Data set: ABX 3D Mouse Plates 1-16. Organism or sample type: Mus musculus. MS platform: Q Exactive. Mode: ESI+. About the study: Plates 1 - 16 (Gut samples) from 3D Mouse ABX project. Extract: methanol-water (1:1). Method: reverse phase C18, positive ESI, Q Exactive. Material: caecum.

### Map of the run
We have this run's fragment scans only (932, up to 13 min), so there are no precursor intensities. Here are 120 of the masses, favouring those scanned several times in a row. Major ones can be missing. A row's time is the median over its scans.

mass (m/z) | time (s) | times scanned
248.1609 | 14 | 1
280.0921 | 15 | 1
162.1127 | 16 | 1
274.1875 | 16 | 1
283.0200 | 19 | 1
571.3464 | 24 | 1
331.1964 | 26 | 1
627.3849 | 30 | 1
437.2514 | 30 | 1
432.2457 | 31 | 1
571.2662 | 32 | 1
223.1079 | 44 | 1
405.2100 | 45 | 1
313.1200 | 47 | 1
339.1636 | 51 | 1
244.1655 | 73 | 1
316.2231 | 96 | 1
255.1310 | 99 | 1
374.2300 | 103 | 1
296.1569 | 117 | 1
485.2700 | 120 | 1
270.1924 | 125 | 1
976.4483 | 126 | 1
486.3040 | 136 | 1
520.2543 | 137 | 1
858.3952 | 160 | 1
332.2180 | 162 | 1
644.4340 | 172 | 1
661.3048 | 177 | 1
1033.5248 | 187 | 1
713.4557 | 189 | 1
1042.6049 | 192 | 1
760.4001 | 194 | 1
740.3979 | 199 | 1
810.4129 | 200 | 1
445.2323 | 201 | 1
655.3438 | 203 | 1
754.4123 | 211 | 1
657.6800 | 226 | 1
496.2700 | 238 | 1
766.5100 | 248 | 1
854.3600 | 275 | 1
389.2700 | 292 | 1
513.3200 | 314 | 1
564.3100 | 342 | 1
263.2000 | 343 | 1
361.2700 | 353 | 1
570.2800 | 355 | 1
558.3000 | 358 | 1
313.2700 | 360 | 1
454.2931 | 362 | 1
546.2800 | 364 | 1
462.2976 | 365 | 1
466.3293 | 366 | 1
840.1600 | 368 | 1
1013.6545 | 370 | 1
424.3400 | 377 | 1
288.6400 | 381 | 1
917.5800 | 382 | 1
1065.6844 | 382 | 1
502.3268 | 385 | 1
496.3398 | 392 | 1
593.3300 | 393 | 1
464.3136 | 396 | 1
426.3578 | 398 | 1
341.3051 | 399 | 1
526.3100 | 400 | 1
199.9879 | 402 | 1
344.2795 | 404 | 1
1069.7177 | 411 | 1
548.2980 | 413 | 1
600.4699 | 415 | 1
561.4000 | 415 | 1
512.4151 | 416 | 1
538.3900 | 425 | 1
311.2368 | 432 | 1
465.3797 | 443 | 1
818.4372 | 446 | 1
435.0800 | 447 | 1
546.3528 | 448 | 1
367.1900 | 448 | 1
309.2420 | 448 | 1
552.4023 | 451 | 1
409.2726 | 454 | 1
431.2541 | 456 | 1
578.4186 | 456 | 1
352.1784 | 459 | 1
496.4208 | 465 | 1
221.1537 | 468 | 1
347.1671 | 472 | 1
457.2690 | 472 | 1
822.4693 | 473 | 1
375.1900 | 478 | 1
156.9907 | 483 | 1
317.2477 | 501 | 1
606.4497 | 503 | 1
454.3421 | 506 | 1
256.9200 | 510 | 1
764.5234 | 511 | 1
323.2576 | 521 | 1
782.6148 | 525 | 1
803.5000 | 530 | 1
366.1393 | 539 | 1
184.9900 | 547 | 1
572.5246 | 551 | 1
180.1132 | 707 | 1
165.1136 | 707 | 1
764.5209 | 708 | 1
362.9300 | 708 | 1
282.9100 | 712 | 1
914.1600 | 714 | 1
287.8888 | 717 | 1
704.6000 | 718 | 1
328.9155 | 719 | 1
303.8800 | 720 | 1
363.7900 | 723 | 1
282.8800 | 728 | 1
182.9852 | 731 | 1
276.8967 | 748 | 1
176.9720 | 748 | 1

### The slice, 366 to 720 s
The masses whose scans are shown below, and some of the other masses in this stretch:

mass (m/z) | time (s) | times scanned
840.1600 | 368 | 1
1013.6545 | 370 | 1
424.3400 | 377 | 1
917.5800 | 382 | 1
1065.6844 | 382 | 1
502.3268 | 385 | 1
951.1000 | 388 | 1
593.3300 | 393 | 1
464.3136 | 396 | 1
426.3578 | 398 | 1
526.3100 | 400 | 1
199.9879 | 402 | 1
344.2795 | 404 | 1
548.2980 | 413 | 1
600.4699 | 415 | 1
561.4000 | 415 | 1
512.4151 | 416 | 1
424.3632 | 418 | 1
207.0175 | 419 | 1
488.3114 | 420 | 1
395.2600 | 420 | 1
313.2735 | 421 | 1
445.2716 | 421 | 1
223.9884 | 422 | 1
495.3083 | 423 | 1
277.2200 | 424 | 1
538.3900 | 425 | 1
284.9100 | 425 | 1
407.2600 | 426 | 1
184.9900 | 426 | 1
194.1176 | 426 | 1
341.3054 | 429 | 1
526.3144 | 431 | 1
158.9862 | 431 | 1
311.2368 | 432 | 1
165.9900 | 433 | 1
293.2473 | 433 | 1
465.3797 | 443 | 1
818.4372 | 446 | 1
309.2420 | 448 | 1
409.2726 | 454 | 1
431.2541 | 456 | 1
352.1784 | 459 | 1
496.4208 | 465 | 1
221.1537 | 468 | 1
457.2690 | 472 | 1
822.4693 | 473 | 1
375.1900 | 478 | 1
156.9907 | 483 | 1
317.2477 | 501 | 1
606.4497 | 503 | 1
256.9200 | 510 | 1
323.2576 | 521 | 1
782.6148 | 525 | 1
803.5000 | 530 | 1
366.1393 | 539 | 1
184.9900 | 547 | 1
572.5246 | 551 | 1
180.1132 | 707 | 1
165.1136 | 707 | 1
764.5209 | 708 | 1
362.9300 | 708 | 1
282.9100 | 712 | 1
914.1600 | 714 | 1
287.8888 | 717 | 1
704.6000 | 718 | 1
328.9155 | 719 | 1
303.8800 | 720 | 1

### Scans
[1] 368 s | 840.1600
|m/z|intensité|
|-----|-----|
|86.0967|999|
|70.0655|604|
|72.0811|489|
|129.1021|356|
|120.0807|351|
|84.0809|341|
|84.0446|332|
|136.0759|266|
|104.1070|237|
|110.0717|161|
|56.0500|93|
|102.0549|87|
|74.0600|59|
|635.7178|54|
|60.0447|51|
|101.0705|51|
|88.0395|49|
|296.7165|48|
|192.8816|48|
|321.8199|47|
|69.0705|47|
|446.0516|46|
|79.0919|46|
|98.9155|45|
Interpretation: Small ions: 136.0759 C8H10NO+, 120.0807 C8H10N+, 104.1070 C5H14NO+, 102.0549 C4H8NO2+, 101.0705 C4H9N2O+, 86.0967 C5H12N+, 84.0809 C5H10N+, 84.0446 C4H6NO+, 74.0600 C3H8NO+, 72.0811 C4H10N+, 70.0655 C4H8N+, 60.0447 C2H6NO+, 56.0500 C3H6N+. Often a marker: 136.0759 (tyrosine immonium), 120.0807 (phenylalanine immonium), 104.1070 (choline); isomers are possible.

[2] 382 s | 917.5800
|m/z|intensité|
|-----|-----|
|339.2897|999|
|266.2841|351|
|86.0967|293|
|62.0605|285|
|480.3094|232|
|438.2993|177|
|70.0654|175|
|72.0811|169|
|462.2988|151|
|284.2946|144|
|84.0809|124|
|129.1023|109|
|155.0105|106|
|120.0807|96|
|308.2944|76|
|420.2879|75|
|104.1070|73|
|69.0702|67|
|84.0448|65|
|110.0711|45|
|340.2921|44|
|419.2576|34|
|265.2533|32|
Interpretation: Small ions: 129.1023 C6H13N2O+, 120.0807 C8H10N+, 104.1070 C5H14NO+, 86.0967 C5H12N+, 84.0809 C5H10N+, 84.0448 C4H6NO+, 72.0811 C4H10N+, 70.0654 C4H8N+, 69.0702 C5H9+, 62.0605 C2H8NO+. Often a marker: 86.0967 (leucine or isoleucine immonium), 70.0654 (proline immonium); isomers are possible.

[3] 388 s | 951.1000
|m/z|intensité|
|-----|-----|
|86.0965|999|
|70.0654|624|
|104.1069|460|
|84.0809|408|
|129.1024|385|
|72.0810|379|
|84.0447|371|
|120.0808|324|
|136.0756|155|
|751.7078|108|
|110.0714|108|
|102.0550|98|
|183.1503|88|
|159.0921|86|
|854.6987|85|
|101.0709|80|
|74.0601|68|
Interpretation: Small ions: 159.0921 C10H11N2+, 129.1024 C6H13N2O+, 120.0808 C8H10N+, 110.0714 C5H8N3+, 104.1069 C5H14NO+, 102.0550 C4H8NO2+, 101.0709 C4H9N2O+, 86.0965 C5H12N+, 84.0809 C5H10N+, 84.0447 C4H6NO+, 74.0601 C3H8NO+, 72.0810 C4H10N+, 70.0654 C4H8N+. Often a marker: 120.0808 (phenylalanine immonium), 104.1069 (choline), 86.0965 (leucine or isoleucine immonium); isomers are possible.

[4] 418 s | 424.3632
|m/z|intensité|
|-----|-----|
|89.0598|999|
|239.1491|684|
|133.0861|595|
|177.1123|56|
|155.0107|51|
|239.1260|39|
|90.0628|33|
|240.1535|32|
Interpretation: [M+NH4]+ of C22H46O6; probably Laureth-5, CCCCCCCCCCCCOCCOCCOCCOCCOCCO or a near isomer. Estimated probability 0.78. Class: Organooxygen compounds.
Structure candidates for C22H46O6 [M+NH4]+, most likely first: Laureth-5, CCCCCCCCCCCCOCCOCCOCCOCCOCCO, p=49% | CCCCCCCCCCC(C)OCCOCCOCCOCCOCCO, p=17% | CCCCCCCCCC(CC)OCCOCCOCCOCCOCCO, p=9% | CCCCCCCC(CCCC)OCCOCCOCCOCCOCCO, p=4% | not listed, p=21%
Fragment ions: m/z 239.1491 C10H23O6+

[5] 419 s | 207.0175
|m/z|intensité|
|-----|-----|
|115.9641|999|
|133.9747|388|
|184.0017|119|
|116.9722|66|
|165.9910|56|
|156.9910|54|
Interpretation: Likely inorganic or metal-containing ion. A better scan would help confirm this. Estimated probability 0.78.

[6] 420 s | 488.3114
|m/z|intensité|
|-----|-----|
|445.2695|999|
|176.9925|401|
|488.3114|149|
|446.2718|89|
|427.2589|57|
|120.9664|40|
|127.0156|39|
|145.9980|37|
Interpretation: Probably LPE O-18:1, C23H48NO6P, as [M+Na]+. Estimated probability 0.71.
Fragment ions: m/z 176.9925 C3H7NaO5P+ | m/z 427.2589 C21H41NaO5P+ | m/z 445.2695 C21H43NaO6P+ | m/z 488.3114 precursor

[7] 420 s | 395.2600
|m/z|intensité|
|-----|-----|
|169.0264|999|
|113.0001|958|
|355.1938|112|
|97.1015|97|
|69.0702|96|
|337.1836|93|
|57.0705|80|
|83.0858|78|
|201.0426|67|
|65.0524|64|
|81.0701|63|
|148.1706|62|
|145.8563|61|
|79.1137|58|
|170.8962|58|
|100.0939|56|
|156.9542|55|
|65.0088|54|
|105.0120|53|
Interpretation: Small ions: 97.1015 C7H13+, 83.0858 C6H11+, 81.0701 C6H9+, 69.0702 C5H9+, 57.0705 C4H9+.

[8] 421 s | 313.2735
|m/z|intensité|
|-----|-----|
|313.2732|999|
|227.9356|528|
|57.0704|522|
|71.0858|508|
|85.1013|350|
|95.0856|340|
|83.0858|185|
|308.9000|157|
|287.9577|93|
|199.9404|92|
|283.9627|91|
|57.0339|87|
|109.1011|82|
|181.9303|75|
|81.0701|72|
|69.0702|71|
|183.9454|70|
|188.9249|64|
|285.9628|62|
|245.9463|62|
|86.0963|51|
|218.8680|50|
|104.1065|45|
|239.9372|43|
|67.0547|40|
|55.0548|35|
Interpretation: Composition C19H37O3+; not identified further. Estimated probability 0.93. Class: Glycerolipids.
Fragment ions: m/z 55.0548 C4H7+ | m/z 57.0339 C3H5O+ | m/z 57.0704 C4H9+ | m/z 67.0547 C5H7+ | m/z 69.0702 C5H9+ | m/z 71.0858 C5H11+ | m/z 81.0701 C6H9+ | m/z 83.0858 C6H11+ | m/z 85.1013 C6H13+ | m/z 95.0856 C7H11+ | m/z 109.1011 C8H13+ | m/z 313.2732 precursor

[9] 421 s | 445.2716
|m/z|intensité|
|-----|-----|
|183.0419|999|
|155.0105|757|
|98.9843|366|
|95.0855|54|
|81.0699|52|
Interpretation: Tentative formulas, best first: C23H42O6P+, score 0.66; C28H38NaO3+, score 0.10; C25H42KO4+, score 0.09. Top candidate: [M+H]+ of C23H41O6P. Under C23H42O6P+: fragments: 183.0419 C5H12O5P+, 155.0105 C3H8O5P+, 98.9843 H4O4P+, 95.0855 C7H11+, 81.0699 C6H9+.

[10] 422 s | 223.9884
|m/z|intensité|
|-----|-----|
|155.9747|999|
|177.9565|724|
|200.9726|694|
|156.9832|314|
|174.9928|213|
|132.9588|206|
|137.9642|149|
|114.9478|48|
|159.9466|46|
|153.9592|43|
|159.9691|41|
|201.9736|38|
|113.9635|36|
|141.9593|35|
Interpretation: Likely inorganic or metal-containing ion. Estimated probability 0.80.

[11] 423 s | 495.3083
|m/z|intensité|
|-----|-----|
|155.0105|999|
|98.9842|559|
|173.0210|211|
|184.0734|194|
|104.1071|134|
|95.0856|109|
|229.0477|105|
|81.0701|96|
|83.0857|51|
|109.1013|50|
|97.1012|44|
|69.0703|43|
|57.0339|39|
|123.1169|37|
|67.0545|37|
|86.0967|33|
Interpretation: Ion C24H48O8P+, likely [M+H]+ of C24H47O8P; structure open. Estimated probability 0.98. Class: Glycerophospholipids.
Fragment ions: m/z 69.0703 C5H9+ | m/z 81.0701 C6H9+ | m/z 83.0857 C6H11+ | m/z 95.0856 C7H11+ | m/z 97.1012 C7H13+ | m/z 98.9842 H4O4P+ | m/z 109.1013 C8H13+ | m/z 155.0105 C3H8O5P+ | m/z 173.0210 C3H10O6P+ | m/z 229.0477 C6H14O7P+

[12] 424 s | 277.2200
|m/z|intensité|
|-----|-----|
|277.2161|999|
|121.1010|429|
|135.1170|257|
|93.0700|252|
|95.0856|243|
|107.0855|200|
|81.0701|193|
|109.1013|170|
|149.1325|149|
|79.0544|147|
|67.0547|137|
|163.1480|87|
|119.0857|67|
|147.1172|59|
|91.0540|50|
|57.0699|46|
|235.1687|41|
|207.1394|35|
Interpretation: Tentative formulas, best first: C15H33O2S+, score 0.19. Small ions: 67.0547 C5H7+, 57.0699 C4H9+.

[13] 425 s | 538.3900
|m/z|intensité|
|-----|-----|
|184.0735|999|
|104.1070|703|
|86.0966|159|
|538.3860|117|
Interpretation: Tentatively the lipid LPC 19:0 (C27H56NO7P, [M+H]+). Estimated probability 0.56.
Fragment ions: m/z 86.0966 C5H12N+ | m/z 104.1070 C5H14NO+ | m/z 184.0735 C5H15NO4P+ | m/z 538.3860 precursor

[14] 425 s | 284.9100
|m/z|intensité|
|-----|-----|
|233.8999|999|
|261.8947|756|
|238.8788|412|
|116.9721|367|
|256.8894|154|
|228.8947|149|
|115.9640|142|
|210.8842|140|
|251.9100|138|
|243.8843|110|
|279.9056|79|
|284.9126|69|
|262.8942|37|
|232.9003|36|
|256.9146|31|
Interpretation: Likely inorganic or metal-containing ion. Estimated probability 0.80.

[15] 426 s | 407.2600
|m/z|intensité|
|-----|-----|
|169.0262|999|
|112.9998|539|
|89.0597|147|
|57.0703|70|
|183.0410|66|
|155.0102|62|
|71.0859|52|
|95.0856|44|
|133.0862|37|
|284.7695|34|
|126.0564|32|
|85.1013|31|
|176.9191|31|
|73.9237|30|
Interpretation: Small ions: 89.0597 C4H9O2+, 71.0859 C5H11+, 57.0703 C4H9+.

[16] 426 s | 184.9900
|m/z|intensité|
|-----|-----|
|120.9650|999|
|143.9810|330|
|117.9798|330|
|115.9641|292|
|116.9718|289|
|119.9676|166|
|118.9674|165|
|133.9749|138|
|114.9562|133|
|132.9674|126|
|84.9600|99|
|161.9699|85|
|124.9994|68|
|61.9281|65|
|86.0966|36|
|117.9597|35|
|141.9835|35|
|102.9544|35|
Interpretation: Likely inorganic or metal-containing ion. Estimated probability 0.80.

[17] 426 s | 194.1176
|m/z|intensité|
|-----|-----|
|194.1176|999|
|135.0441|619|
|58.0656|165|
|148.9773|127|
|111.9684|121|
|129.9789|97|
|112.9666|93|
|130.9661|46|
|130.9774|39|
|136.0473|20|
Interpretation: Ion C11H16NO2+, likely [M]+ of C11H16NO2; structure open. Estimated probability 0.75.
Structure candidates for C11H16NO2 [M]+, most likely first: (4-carboxyphenyl)methyl-trimethylazanium, C[N+](C)(C)Cc1ccc(C(=O)O)cc1, p=52% | not listed, p=48%
Fragment ions: m/z 58.0656 C3H8N+ | m/z 135.0441 C8H7O2+ | m/z 194.1176 precursor

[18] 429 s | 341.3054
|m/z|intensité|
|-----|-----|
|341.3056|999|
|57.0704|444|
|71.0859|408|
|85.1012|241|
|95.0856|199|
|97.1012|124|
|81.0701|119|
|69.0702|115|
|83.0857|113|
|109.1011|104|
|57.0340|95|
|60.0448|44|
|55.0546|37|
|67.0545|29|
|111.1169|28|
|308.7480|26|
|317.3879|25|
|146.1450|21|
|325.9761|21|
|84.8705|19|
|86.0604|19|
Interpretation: Probably MG 18:0, C21H42O4, as [M+H-H2O]+. Estimated probability 0.81.
Fragment ions: m/z 55.0546 C4H7+ | m/z 57.0340 C3H5O+ | m/z 57.0704 C4H9+ | m/z 67.0545 C5H7+ | m/z 69.0702 C5H9+ | m/z 71.0859 C5H11+ | m/z 81.0701 C6H9+ | m/z 83.0857 C6H11+ | m/z 85.1012 C6H13+ | m/z 95.0856 C7H11+ | m/z 97.1012 C7H13+ | m/z 109.1011 C8H13+ | m/z 111.1169 C8H15+ | m/z 341.3056 precursor

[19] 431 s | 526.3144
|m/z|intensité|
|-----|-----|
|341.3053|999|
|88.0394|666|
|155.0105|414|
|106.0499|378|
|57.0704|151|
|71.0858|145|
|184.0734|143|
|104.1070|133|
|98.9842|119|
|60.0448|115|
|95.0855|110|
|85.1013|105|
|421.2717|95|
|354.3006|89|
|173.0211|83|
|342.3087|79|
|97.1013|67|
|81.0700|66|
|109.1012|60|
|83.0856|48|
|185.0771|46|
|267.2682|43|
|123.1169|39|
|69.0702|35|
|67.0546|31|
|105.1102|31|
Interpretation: Tentatively the lipid LPS 18:0 (C24H48NO9P, [M+H]+). Estimated probability 0.69.
Fragment ions: m/z 57.0704 C4H9+ | m/z 60.0448 C2H6NO+ | m/z 71.0858 C5H11+ | m/z 81.0700 C6H9+ | m/z 83.0856 C6H11+ | m/z 85.1013 C6H13+ | m/z 88.0394 C3H6NO2+ | m/z 95.0855 C7H11+ | m/z 97.1013 C7H13+ | m/z 98.9842 H4O4P+ | m/z 104.1070 C5H14NO+ | m/z 106.0499 C3H8NO3+ | m/z 109.1012 C8H13+ | m/z 155.0105 C3H8O5P+ | m/z 173.0211 C3H10O6P+ | m/z 184.0734 C5H15NO4P+ | m/z 267.2682 C18H35O+ | m/z 341.3053 C21H41O3+ | m/z 354.3006 C21H40NO3+ | m/z 421.2717 C21H42O6P+

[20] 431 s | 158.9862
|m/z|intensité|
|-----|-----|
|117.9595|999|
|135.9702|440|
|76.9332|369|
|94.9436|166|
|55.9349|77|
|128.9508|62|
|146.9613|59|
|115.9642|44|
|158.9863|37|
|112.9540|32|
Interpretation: Likely inorganic or metal-containing ion. Estimated probability 0.80.

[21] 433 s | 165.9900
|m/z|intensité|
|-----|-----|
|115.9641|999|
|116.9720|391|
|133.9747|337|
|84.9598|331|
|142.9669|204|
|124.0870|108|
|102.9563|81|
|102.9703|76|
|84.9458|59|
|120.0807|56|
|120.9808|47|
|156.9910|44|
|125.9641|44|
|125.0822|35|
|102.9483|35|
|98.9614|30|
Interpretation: Likely inorganic or metal-containing ion. Estimated probability 0.80.

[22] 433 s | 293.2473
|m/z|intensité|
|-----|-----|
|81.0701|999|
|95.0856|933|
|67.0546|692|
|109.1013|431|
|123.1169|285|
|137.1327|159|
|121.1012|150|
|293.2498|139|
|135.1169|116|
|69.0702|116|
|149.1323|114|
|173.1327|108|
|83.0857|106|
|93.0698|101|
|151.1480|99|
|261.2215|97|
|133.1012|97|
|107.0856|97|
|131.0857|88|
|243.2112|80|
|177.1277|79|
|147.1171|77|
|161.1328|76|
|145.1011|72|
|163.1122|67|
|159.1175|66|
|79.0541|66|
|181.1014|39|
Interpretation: Tentatively the lipid FA 18:3 methyl ester (C19H32O2, [M+H]+). Estimated probability 0.59.
Fragment ions: m/z 67.0546 C5H7+ | m/z 69.0702 C5H9+ | m/z 79.0541 C6H7+ | m/z 81.0701 C6H9+ | m/z 83.0857 C6H11+ | m/z 93.0698 C7H9+ | m/z 95.0856 C7H11+ | m/z 107.0856 C8H11+ | m/z 109.1013 C8H13+ | m/z 121.1012 C9H13+ | m/z 123.1169 C9H15+ | m/z 131.0857 C10H11+ | m/z 133.1012 C10H13+ | m/z 135.1169 C10H15+ | m/z 137.1327 C10H17+ | m/z 145.1011 C11H13+ | m/z 147.1171 C11H15+ | m/z 149.1323 C11H17+ | m/z 151.1480 C11H19+ | m/z 159.1175 C12H15+ | m/z 161.1328 C12H17+ | m/z 163.1122 C11H15O+ | m/z 177.1277 C12H17O+ | m/z 243.2112 C18H27+ | m/z 261.2215 C18H29O+ | m/z 293.2498 precursor

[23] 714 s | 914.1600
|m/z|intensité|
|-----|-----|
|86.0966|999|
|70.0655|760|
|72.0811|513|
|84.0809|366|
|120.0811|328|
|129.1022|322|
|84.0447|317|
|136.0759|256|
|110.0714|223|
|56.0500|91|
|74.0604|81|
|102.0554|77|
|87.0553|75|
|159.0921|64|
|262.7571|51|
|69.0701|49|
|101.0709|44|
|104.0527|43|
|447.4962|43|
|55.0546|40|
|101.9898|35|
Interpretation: Small ions: 159.0921 C10H11N2+, 136.0759 C8H10NO+, 129.1022 C6H13N2O+, 120.0811 C8H10N+, 110.0714 C5H8N3+, 102.0554 C4H8NO2+, 87.0553 C3H7N2O+, 86.0966 C5H12N+, 84.0809 C5H10N+, 84.0447 C4H6NO+, 74.0604 C3H8NO+, 72.0811 C4H10N+, 70.0655 C4H8N+, 56.0500 C3H6N+. Often a marker: 136.0759 (tyrosine immonium), 120.0811 (phenylalanine immonium), 110.0714 (histidine immonium); isomers are possible.

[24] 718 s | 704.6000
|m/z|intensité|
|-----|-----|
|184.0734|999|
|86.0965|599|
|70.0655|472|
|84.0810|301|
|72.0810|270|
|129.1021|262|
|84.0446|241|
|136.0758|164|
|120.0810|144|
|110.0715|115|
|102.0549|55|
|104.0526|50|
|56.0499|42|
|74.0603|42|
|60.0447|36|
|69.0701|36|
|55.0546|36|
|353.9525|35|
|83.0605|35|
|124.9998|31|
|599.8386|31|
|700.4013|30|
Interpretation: Small ions: 136.0758 C8H10NO+, 120.0810 C8H10N+, 102.0549 C4H8NO2+, 86.0965 C5H12N+, 84.0810 C5H10N+, 84.0446 C4H6NO+, 72.0810 C4H10N+, 70.0655 C4H8N+. Often a marker: 136.0758 (tyrosine immonium), 84.0810 (lysine or pipecolate immonium), 84.0446 (glutamate or glutamine fragment); isomers are possible.

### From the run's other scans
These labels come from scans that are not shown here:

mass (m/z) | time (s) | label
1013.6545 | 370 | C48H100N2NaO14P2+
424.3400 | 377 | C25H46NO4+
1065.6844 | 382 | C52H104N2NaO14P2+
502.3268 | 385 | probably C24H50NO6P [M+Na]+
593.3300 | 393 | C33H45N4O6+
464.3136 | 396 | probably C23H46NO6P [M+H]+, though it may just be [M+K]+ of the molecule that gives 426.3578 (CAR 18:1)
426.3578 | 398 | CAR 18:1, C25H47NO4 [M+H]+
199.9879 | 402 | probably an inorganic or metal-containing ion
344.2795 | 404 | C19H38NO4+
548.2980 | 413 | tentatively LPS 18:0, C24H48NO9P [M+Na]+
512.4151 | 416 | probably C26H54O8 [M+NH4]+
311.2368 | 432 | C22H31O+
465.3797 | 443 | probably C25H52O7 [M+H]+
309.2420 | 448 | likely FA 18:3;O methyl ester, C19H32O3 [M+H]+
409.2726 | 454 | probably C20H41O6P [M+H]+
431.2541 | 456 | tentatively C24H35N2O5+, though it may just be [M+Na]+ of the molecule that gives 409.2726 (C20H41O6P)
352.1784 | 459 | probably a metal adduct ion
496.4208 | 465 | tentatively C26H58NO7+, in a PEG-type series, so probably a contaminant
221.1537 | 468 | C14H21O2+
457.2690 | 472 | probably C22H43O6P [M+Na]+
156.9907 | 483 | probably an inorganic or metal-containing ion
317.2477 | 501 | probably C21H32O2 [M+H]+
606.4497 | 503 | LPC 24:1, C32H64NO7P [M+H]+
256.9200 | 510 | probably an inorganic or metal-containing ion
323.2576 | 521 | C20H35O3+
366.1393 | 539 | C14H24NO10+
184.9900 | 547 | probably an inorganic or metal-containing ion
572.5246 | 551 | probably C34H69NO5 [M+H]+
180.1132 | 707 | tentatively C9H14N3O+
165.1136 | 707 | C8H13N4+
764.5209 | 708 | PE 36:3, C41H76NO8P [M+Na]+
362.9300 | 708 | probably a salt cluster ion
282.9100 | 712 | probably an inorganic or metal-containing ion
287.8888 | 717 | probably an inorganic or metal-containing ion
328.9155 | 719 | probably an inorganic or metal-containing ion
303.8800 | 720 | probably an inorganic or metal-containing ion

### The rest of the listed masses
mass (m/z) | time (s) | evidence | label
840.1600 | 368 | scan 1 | no label
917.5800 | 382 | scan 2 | no label
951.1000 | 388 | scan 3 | no label
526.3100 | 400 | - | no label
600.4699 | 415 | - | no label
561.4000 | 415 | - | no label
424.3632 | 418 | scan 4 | likely Laureth-5 or an isomer, C22H46O6 [M+NH4]+, usually a lab contaminant
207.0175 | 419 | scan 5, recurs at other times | probably an inorganic or metal-containing ion (perhaps background, or a peak's tail)
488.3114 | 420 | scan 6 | likely LPE O-18:1, C23H48NO6P [M+Na]+
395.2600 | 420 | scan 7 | no label
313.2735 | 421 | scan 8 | C19H37O3+
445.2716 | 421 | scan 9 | no label
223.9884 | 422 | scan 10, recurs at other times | probably an inorganic or metal-containing ion (perhaps background, or a peak's tail)
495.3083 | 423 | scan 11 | probably C24H47O8P [M+H]+
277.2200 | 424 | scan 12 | no label
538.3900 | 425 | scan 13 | tentatively LPC 19:0, C27H56NO7P [M+H]+
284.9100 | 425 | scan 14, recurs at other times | probably an inorganic or metal-containing ion (perhaps background, or a peak's tail)
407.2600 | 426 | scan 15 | no label
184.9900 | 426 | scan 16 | probably an inorganic or metal-containing ion
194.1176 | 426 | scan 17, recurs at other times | probably C11H16NO2 [M]+ (perhaps background, or a peak's tail)
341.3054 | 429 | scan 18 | likely MG 18:0, C21H42O4 [M+H-H2O]+
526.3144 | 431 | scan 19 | tentatively LPS 18:0, C24H48NO9P [M+H]+
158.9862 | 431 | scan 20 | probably an inorganic or metal-containing ion
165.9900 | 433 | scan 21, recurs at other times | probably an inorganic or metal-containing ion (perhaps background, or a peak's tail)
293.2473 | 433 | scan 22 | tentatively FA 18:3 methyl ester, C19H32O2 [M+H]+
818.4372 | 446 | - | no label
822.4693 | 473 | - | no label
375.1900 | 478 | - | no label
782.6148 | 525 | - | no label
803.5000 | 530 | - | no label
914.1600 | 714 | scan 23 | no label
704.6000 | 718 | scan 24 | no label